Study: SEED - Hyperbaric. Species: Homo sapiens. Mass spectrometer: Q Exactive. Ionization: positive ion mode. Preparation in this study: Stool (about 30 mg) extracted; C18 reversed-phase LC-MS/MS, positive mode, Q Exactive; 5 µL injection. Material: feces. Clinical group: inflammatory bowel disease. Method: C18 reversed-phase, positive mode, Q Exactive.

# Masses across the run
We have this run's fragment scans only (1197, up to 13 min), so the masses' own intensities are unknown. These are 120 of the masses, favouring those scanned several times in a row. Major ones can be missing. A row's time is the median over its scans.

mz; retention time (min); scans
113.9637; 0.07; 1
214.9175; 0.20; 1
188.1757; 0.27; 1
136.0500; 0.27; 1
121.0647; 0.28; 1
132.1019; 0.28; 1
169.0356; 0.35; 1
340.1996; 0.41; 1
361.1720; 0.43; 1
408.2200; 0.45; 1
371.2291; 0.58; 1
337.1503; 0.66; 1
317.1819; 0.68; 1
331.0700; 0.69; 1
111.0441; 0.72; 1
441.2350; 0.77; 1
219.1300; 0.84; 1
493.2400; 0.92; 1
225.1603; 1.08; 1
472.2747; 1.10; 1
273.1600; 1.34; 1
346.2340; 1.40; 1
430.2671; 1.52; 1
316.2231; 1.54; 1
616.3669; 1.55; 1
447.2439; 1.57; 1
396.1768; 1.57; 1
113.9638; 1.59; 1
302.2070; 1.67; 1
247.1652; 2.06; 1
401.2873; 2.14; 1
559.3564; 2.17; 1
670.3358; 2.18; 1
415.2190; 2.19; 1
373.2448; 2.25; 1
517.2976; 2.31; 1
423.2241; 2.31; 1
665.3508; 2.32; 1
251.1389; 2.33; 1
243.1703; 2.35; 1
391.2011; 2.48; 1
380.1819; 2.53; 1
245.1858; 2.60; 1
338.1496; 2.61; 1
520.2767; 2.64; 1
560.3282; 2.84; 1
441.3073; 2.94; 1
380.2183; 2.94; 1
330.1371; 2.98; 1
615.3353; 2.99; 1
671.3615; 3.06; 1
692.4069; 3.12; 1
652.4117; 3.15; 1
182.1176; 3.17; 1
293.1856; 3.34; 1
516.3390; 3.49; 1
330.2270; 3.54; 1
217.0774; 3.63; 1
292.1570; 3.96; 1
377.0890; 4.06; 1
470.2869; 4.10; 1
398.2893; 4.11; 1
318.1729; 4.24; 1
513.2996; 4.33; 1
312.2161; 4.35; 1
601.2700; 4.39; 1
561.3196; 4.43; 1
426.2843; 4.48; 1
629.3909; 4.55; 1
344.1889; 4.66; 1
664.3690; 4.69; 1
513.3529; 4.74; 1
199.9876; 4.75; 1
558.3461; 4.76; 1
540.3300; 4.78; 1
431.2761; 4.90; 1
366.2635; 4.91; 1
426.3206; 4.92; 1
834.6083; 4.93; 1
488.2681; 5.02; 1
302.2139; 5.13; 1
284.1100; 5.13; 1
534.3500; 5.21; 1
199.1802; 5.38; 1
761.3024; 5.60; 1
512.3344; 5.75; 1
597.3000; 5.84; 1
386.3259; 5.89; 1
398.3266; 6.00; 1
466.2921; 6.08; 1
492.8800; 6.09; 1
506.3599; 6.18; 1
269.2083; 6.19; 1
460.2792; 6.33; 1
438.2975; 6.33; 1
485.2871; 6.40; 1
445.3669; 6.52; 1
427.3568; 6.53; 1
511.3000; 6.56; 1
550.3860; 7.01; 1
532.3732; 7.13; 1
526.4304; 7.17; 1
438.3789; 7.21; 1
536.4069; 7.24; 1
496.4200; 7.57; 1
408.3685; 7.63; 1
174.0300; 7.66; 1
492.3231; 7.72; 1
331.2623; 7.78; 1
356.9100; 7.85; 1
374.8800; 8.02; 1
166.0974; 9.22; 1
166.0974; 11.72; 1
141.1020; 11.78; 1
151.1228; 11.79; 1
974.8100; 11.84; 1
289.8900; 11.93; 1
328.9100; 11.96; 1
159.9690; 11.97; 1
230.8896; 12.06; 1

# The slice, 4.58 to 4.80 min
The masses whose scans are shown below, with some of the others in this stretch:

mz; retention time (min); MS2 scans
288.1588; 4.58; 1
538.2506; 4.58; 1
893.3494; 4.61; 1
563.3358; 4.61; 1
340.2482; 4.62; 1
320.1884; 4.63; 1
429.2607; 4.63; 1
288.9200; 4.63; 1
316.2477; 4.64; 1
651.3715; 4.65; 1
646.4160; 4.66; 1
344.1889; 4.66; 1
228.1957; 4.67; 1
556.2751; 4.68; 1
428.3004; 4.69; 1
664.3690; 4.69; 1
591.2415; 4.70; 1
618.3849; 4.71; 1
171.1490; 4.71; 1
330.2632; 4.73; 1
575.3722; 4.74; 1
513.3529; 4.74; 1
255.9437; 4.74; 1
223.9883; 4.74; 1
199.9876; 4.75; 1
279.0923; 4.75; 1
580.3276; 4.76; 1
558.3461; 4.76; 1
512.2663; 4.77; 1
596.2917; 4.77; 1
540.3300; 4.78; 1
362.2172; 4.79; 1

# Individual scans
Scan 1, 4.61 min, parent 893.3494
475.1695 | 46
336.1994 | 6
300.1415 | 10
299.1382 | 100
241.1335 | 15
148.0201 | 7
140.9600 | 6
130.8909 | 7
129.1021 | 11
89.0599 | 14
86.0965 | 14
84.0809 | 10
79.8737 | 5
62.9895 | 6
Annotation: Fragments with one fitting formula: 129.1021 C6H13N2O+, 89.0599 C4H9O2+, 86.0965 C5H12N+, 84.0809 C5H10N+.

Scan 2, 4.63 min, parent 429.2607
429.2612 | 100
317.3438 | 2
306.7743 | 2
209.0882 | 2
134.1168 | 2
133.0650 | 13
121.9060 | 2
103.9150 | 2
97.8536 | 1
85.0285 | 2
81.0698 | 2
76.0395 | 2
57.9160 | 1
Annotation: Tentatively 7-Ketodeoxycholic acid, CC(CCC(=O)O)C1CCC2C3C(=O)CC4CC(O)CCC4(C)C3CC(O)C12C (C24H38O5, [M+Na]+). Confidence 0.54. Class: Steroids and steroid derivatives. This ion alone may not settle the call.
Fragment ions:
  81.0698 C6H9+
  85.0285 C4H5O2+
  133.0650 C9H9O+
  429.2612 C24H38NaO5+ (precursor)

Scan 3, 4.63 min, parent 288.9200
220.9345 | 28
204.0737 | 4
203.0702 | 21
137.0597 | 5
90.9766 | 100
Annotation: Reads as inorganic or metal-containing ion. Confidence 0.80.

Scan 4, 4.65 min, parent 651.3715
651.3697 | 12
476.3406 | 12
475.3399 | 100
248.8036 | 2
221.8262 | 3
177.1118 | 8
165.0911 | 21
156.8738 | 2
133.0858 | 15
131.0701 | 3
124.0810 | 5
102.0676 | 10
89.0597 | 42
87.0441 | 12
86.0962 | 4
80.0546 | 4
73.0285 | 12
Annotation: C33H56NaO11+; most likely C33H56O11 as [M+Na]+. No structure assigned. Confidence 0.85. Class: Steroids and steroid derivatives.
Fragment ions:
  73.0285 C3H5O2+
  87.0441 C4H7O2+
  89.0597 C4H9O2+
  133.0858 C6H13O3+
  165.0911 C10H13O2+
  177.1118 C8H17O4+
  475.3399 C27H48NaO5+
  651.3697 C33H56NaO11+ (precursor)

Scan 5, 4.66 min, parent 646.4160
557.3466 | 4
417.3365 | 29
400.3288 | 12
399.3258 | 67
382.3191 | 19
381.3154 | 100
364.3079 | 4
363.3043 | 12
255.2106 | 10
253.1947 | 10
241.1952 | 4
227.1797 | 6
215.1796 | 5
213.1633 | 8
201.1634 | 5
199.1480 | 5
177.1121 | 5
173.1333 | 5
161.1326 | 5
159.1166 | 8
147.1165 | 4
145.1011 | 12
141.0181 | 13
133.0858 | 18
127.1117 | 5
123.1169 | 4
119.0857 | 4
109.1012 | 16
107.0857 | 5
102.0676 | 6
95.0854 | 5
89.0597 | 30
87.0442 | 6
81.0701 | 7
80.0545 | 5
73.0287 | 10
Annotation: Elutes with scan 4, and together they fit one molecule, C33H56O11, as [M+Na]+ there and [M+NH4]+ here. That would make the ion C33H60NO11+.

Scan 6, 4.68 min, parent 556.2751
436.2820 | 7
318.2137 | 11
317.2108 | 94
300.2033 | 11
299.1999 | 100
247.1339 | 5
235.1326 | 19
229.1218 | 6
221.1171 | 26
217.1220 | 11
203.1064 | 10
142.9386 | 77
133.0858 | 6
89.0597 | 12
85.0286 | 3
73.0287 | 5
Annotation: Fragments with one fitting formula: 133.0858 C6H13O3+, 89.0597 C4H9O2+, 73.0287 C3H5O2+.

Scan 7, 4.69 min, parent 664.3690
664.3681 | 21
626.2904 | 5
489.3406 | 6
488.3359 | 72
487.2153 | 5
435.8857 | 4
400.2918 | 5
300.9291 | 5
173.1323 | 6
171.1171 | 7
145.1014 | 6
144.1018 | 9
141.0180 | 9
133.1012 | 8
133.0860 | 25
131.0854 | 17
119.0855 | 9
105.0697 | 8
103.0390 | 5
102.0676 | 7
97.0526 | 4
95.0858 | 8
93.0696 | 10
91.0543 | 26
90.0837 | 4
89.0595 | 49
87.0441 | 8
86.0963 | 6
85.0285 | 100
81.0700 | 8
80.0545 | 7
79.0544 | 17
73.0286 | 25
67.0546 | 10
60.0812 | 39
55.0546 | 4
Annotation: C35H54NO11+; most likely C35H53NO11 as [M+H]+. No structure assigned. Confidence 0.79.
Fragment ions:
  60.0812 C3H10N+
  67.0546 C5H7+
  73.0286 C3H5O2+
  79.0544 C6H7+
  81.0700 C6H9+
  85.0285 C4H5O2+
  86.0963 C5H12N+
  87.0441 C4H7O2+
  89.0595 C4H9O2+
  91.0543 C7H7+
  93.0696 C7H9+
  95.0858 C7H11+
  103.0390 C4H7O3+
  105.0697 C8H9+
  119.0855 C9H11+
  131.0854 C10H11+
  133.0860 C6H13O3+
  133.1012 C10H13+
  141.0180 C6H5O4+
  144.1018 C7H14NO2+
  145.1014 C11H13+
  171.1171 C13H15+
  173.1323 C13H17+
  488.3359 C29H46NO5+
  664.3681 C35H54NO11+ (precursor)

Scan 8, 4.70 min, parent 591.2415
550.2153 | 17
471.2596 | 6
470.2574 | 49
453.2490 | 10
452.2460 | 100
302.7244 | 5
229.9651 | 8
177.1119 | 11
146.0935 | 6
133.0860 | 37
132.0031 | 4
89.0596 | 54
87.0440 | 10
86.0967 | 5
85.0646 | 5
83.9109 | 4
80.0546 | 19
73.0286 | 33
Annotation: Fragments with one fitting formula: 133.0860 C6H13O3+, 89.0596 C4H9O2+, 87.0440 C4H7O2+, 73.0286 C3H5O2+. Often a marker: 133.0860 (polyethylene glycol unit), 89.0596 (polyethylene glycol unit); isomers are possible.

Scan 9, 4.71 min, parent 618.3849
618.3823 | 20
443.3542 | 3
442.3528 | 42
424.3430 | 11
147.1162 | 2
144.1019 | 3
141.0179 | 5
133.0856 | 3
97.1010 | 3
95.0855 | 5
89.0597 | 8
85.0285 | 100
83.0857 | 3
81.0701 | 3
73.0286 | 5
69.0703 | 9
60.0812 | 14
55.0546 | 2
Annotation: C31H56NO11+; most likely C31H55NO11 as [M+H]+. No structure assigned. Confidence 0.85. Class: Fatty Acyls.
Fragment ions:
  60.0812 C3H10N+
  69.0703 C5H9+
  73.0286 C3H5O2+
  85.0285 C4H5O2+
  89.0597 C4H9O2+
  95.0855 C7H11+
  141.0179 C6H5O4+
  424.3430 C25H46NO4+
  442.3528 C25H48NO5+
  618.3823 C31H56NO11+ (precursor)

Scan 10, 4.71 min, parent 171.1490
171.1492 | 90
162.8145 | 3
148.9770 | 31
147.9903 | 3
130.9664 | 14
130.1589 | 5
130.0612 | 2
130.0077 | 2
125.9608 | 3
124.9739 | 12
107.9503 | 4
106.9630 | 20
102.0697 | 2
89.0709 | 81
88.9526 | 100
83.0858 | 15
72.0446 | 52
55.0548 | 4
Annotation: C9H19N2O+; most likely C9H18N2O as [M+H]+. No structure assigned.

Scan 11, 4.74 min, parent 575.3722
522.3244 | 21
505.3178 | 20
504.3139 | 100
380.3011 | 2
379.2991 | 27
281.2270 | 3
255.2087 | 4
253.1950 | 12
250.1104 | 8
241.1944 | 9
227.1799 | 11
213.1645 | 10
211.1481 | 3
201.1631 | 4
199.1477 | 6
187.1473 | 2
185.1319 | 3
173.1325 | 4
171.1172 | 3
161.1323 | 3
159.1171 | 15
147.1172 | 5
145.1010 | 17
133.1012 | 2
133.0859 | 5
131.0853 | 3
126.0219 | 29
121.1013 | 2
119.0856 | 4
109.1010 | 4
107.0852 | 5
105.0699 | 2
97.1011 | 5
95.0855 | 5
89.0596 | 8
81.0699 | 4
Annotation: Tentatively CC(CCCC(C)C1CCC2C3C(O)CC4CC(O)CCC4(C)C3CC(O)C12C)C(=O)NCCS(=O)(=O)O or a related isomer (C29H51NO7S, [M+NH4]+). Confidence 0.52. Class: Steroids and steroid derivatives.
Ranked candidates for C29H51NO7S [M+NH4]+:
  CC(CCCC(C)C1CCC2C3C(O)CC4CC(O)CCC4(C)C3CC(O)C12C)C(=O)NCCS(=O)(=O)O (22%)
  CC(CCCC(C)C1CCC2C3C(O)CC4CC(O)CC(O)C4(C)C3CCC12C)C(=O)NCCS(=O)(=O)O (4%)
  not listed (74%)
Fragment ions:
  81.0699 C6H9+
  95.0855 C7H11+
  97.1011 C7H13+
  107.0852 C8H11+
  109.1010 C8H13+
  119.0856 C9H11+
  126.0219 C2H8NO3S+
  145.1010 C11H13+
  147.1172 C11H15+
  159.1171 C12H15+
  173.1325 C13H17+
  199.1477 C15H19+
  201.1631 C15H21+
  213.1645 C16H21+
  227.1799 C17H23+
  241.1944 C18H25+
  250.1104 C10H20NO4S+
  253.1950 C19H25+
  504.3139 C29H46NO4S+
  522.3244 C29H48NO5S+ (2 H2O + NH3 lost)

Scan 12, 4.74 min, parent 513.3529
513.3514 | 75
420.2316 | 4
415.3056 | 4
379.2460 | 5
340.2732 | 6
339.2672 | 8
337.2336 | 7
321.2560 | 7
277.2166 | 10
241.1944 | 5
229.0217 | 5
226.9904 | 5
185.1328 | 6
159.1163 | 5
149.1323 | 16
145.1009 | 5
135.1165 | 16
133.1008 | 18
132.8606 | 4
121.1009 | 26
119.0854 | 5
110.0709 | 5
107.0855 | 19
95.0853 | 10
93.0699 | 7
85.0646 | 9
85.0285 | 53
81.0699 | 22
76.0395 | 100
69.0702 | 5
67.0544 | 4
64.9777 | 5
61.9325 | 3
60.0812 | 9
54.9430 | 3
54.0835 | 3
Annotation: Best ion formula, uncertain: C27H49N2O7+. Confidence 0.73.
Fragment ions:
  60.0812 C3H10N+
  69.0702 C5H9+
  76.0395 C2H6NO2+
  81.0699 C6H9+
  85.0285 C4H5O2+
  85.0646 C5H9O+
  93.0699 C7H9+
  95.0853 C7H11+
  107.0855 C8H11+
  119.0854 C9H11+
  121.1009 C9H13+
  133.1008 C10H13+
  135.1165 C10H15+
  145.1009 C11H13+
  149.1323 C11H17+
  159.1163 C12H15+
  185.1328 C14H17+
  241.1944 C18H25+
  277.2166 C18H29O2+
  337.2336 C15H33N2O6+
  339.2672 C24H35O+
  415.3056 C23H43O6+ (C4H6N2O lost)
  513.3514 C27H49N2O7+ (precursor)

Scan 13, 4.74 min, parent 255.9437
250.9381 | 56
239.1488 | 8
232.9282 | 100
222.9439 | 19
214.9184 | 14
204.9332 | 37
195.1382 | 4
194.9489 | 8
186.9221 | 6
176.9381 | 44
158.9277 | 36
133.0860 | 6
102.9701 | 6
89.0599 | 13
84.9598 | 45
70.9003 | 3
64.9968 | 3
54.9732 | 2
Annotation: Reads as inorganic or metal-containing ion. Confidence 0.80.

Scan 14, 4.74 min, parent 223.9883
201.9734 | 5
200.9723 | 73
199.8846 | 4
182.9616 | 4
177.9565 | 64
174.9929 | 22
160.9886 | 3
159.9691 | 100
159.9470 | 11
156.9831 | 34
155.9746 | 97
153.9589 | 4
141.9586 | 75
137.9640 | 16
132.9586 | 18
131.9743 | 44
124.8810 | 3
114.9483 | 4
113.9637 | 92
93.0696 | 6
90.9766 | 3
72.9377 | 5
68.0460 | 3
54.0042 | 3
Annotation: Reads as inorganic or metal-containing ion. Confidence 0.80.

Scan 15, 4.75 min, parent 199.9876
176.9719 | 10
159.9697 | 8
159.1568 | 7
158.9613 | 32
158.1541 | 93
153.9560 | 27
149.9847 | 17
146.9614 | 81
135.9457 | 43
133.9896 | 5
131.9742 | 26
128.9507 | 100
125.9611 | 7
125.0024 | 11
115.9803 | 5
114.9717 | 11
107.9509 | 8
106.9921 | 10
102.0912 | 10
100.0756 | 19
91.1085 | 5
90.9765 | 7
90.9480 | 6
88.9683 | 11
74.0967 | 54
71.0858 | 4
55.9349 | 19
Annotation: Reads as inorganic or metal-containing ion. Confidence 0.80.

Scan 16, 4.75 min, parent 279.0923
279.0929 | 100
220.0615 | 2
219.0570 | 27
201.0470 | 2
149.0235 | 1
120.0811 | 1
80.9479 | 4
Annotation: Best ion formula, uncertain: C18H16OP+.

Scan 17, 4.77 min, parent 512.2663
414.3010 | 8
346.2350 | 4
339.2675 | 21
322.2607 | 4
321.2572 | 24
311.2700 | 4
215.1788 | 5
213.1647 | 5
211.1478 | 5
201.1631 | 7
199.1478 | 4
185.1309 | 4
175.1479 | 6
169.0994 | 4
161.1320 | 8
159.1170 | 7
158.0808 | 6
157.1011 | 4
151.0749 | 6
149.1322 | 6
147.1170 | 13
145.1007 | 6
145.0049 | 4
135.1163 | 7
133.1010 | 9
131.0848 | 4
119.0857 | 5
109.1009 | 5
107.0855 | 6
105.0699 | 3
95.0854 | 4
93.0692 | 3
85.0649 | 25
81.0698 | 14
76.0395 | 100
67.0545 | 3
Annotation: C26H42NO7S+; most likely C26H41NO7S as [M+H]+. No structure assigned. Confidence 0.71. Class: Steroids and steroid derivatives.
Ranked candidates:
  CC(CCC(=O)NCC(=O)O)C1CCC2C3CC=C4CC(OS(=O)(=O)O)CCC4(C)C3CCC12C as [M+H]+ (27%)
  CC(CCC(=O)NCC(=O)O)C1CCC2C3C(O)CC4CC(OS(=O)(=O)O)CCC4(C)C3CCC12C as [M+H-H2O]+ (5%)
  not listed (68%)
Fragment ions:
  76.0395 C2H6NO2+
  81.0698 C6H9+
  85.0649 C5H9O+
  107.0855 C8H11+
  109.1009 C8H13+
  119.0857 C9H11+
  133.1010 C10H13+
  135.1163 C10H15+
  145.1007 C11H13+
  147.1170 C11H15+
  149.1322 C11H17+
  151.0749 C9H11O2+
  157.1011 C12H13+
  158.0808 C7H12NO3+
  159.1170 C12H15+
  161.1320 C12H17+
  175.1479 C13H19+
  199.1478 C15H19+
  201.1631 C15H21+
  211.1478 C16H19+
  213.1647 C16H21+
  215.1788 C16H23+
  321.2572 C24H33+
  339.2675 C24H35O+
  414.3010 C26H40NO3+ (H2O4S lost)

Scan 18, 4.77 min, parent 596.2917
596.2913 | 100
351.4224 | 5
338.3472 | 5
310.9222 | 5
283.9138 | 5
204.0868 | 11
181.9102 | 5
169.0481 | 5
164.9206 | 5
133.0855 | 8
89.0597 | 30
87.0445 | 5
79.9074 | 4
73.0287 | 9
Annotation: Best ion formula, uncertain: C26H46NO14+. Confidence 0.58.
Ranked candidates for C26H42O14 [M+NH4]+:
  COC(=O)c1cc(OCCOCCOCCOCCO)c(OCCOCCOCCOCCO)cc1C(=O)OC (10%)
  not listed (90%)
Fragment ions:
  73.0287 C3H5O2+
  87.0445 C4H7O2+
  89.0597 C4H9O2+
  133.0855 C6H13O3+
  204.0868 C8H14NO5+
  596.2913 C26H46NO14+ (precursor)

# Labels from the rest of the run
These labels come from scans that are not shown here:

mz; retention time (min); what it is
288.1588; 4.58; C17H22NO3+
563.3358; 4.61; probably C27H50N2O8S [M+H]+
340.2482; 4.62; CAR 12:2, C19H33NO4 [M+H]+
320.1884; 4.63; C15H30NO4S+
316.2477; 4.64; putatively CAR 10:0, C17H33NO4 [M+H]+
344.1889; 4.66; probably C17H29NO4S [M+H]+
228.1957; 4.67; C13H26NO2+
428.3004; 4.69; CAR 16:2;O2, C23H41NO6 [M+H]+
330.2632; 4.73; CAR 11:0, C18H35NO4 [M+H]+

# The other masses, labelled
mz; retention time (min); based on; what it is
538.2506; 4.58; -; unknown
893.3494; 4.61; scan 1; unknown
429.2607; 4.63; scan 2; tentatively 7-Ketodeoxycholic acid, C24H38O5 [M+Na]+
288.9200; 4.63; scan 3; probably an inorganic or metal-containing ion
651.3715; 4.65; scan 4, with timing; probably [M+Na]+ of the molecule that gives 646.4160 (C33H56O11)
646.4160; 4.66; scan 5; probably C33H56O11 [M+NH4]+
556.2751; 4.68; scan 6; unknown
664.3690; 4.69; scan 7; probably C35H53NO11 [M+H]+
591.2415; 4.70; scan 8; unknown
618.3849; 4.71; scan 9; probably C31H55NO11 [M+H]+
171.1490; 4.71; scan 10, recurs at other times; probably C9H18N2O [M+H]+ (perhaps background, or a peak's tail)
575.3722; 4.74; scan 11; tentatively CC(CCCC(C)C1CCC2C3C(O)CC4CC(O)CCC4(C)C3CC(O)C12C)C(=O)NCCS(=O)(=O)O or an isomer, C29H51NO7S [M+NH4]+
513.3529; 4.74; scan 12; tentatively C27H49N2O7+
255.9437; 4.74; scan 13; probably an inorganic or metal-containing ion
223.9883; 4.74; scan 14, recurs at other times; probably an inorganic or metal-containing ion (perhaps background, or a peak's tail)
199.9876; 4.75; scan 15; probably an inorganic or metal-containing ion
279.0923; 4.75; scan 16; tentatively C18H16OP+
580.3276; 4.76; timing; probably [M+Na]+ of the molecule that gives 575.3722 (C29H51NO7S)
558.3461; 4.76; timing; probably [M+H]+ of the molecule that gives 575.3722 (C29H51NO7S)
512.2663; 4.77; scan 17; probably C26H41NO7S [M+H]+
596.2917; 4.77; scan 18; tentatively C26H46NO14+
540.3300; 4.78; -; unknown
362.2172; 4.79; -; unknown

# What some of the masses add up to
- At 4.66 min, 2 masses probably come from one molecule, C33H56O11: 646.4160 [M+NH4]+ and 651.3715 [M+Na]+.
- At 4.74 min, 3 masses probably come from one molecule, tentatively CC(CCCC(C)C1CCC2C3C(O)CC4CC(O)CCC4(C)C3CC(O)C12C)C(=O)NCCS(=O)(=O)O or an isomer (C29H51NO7S): 575.3722 [M+NH4]+, 558.3461 [M+H]+ and 580.3276 [M+Na]+.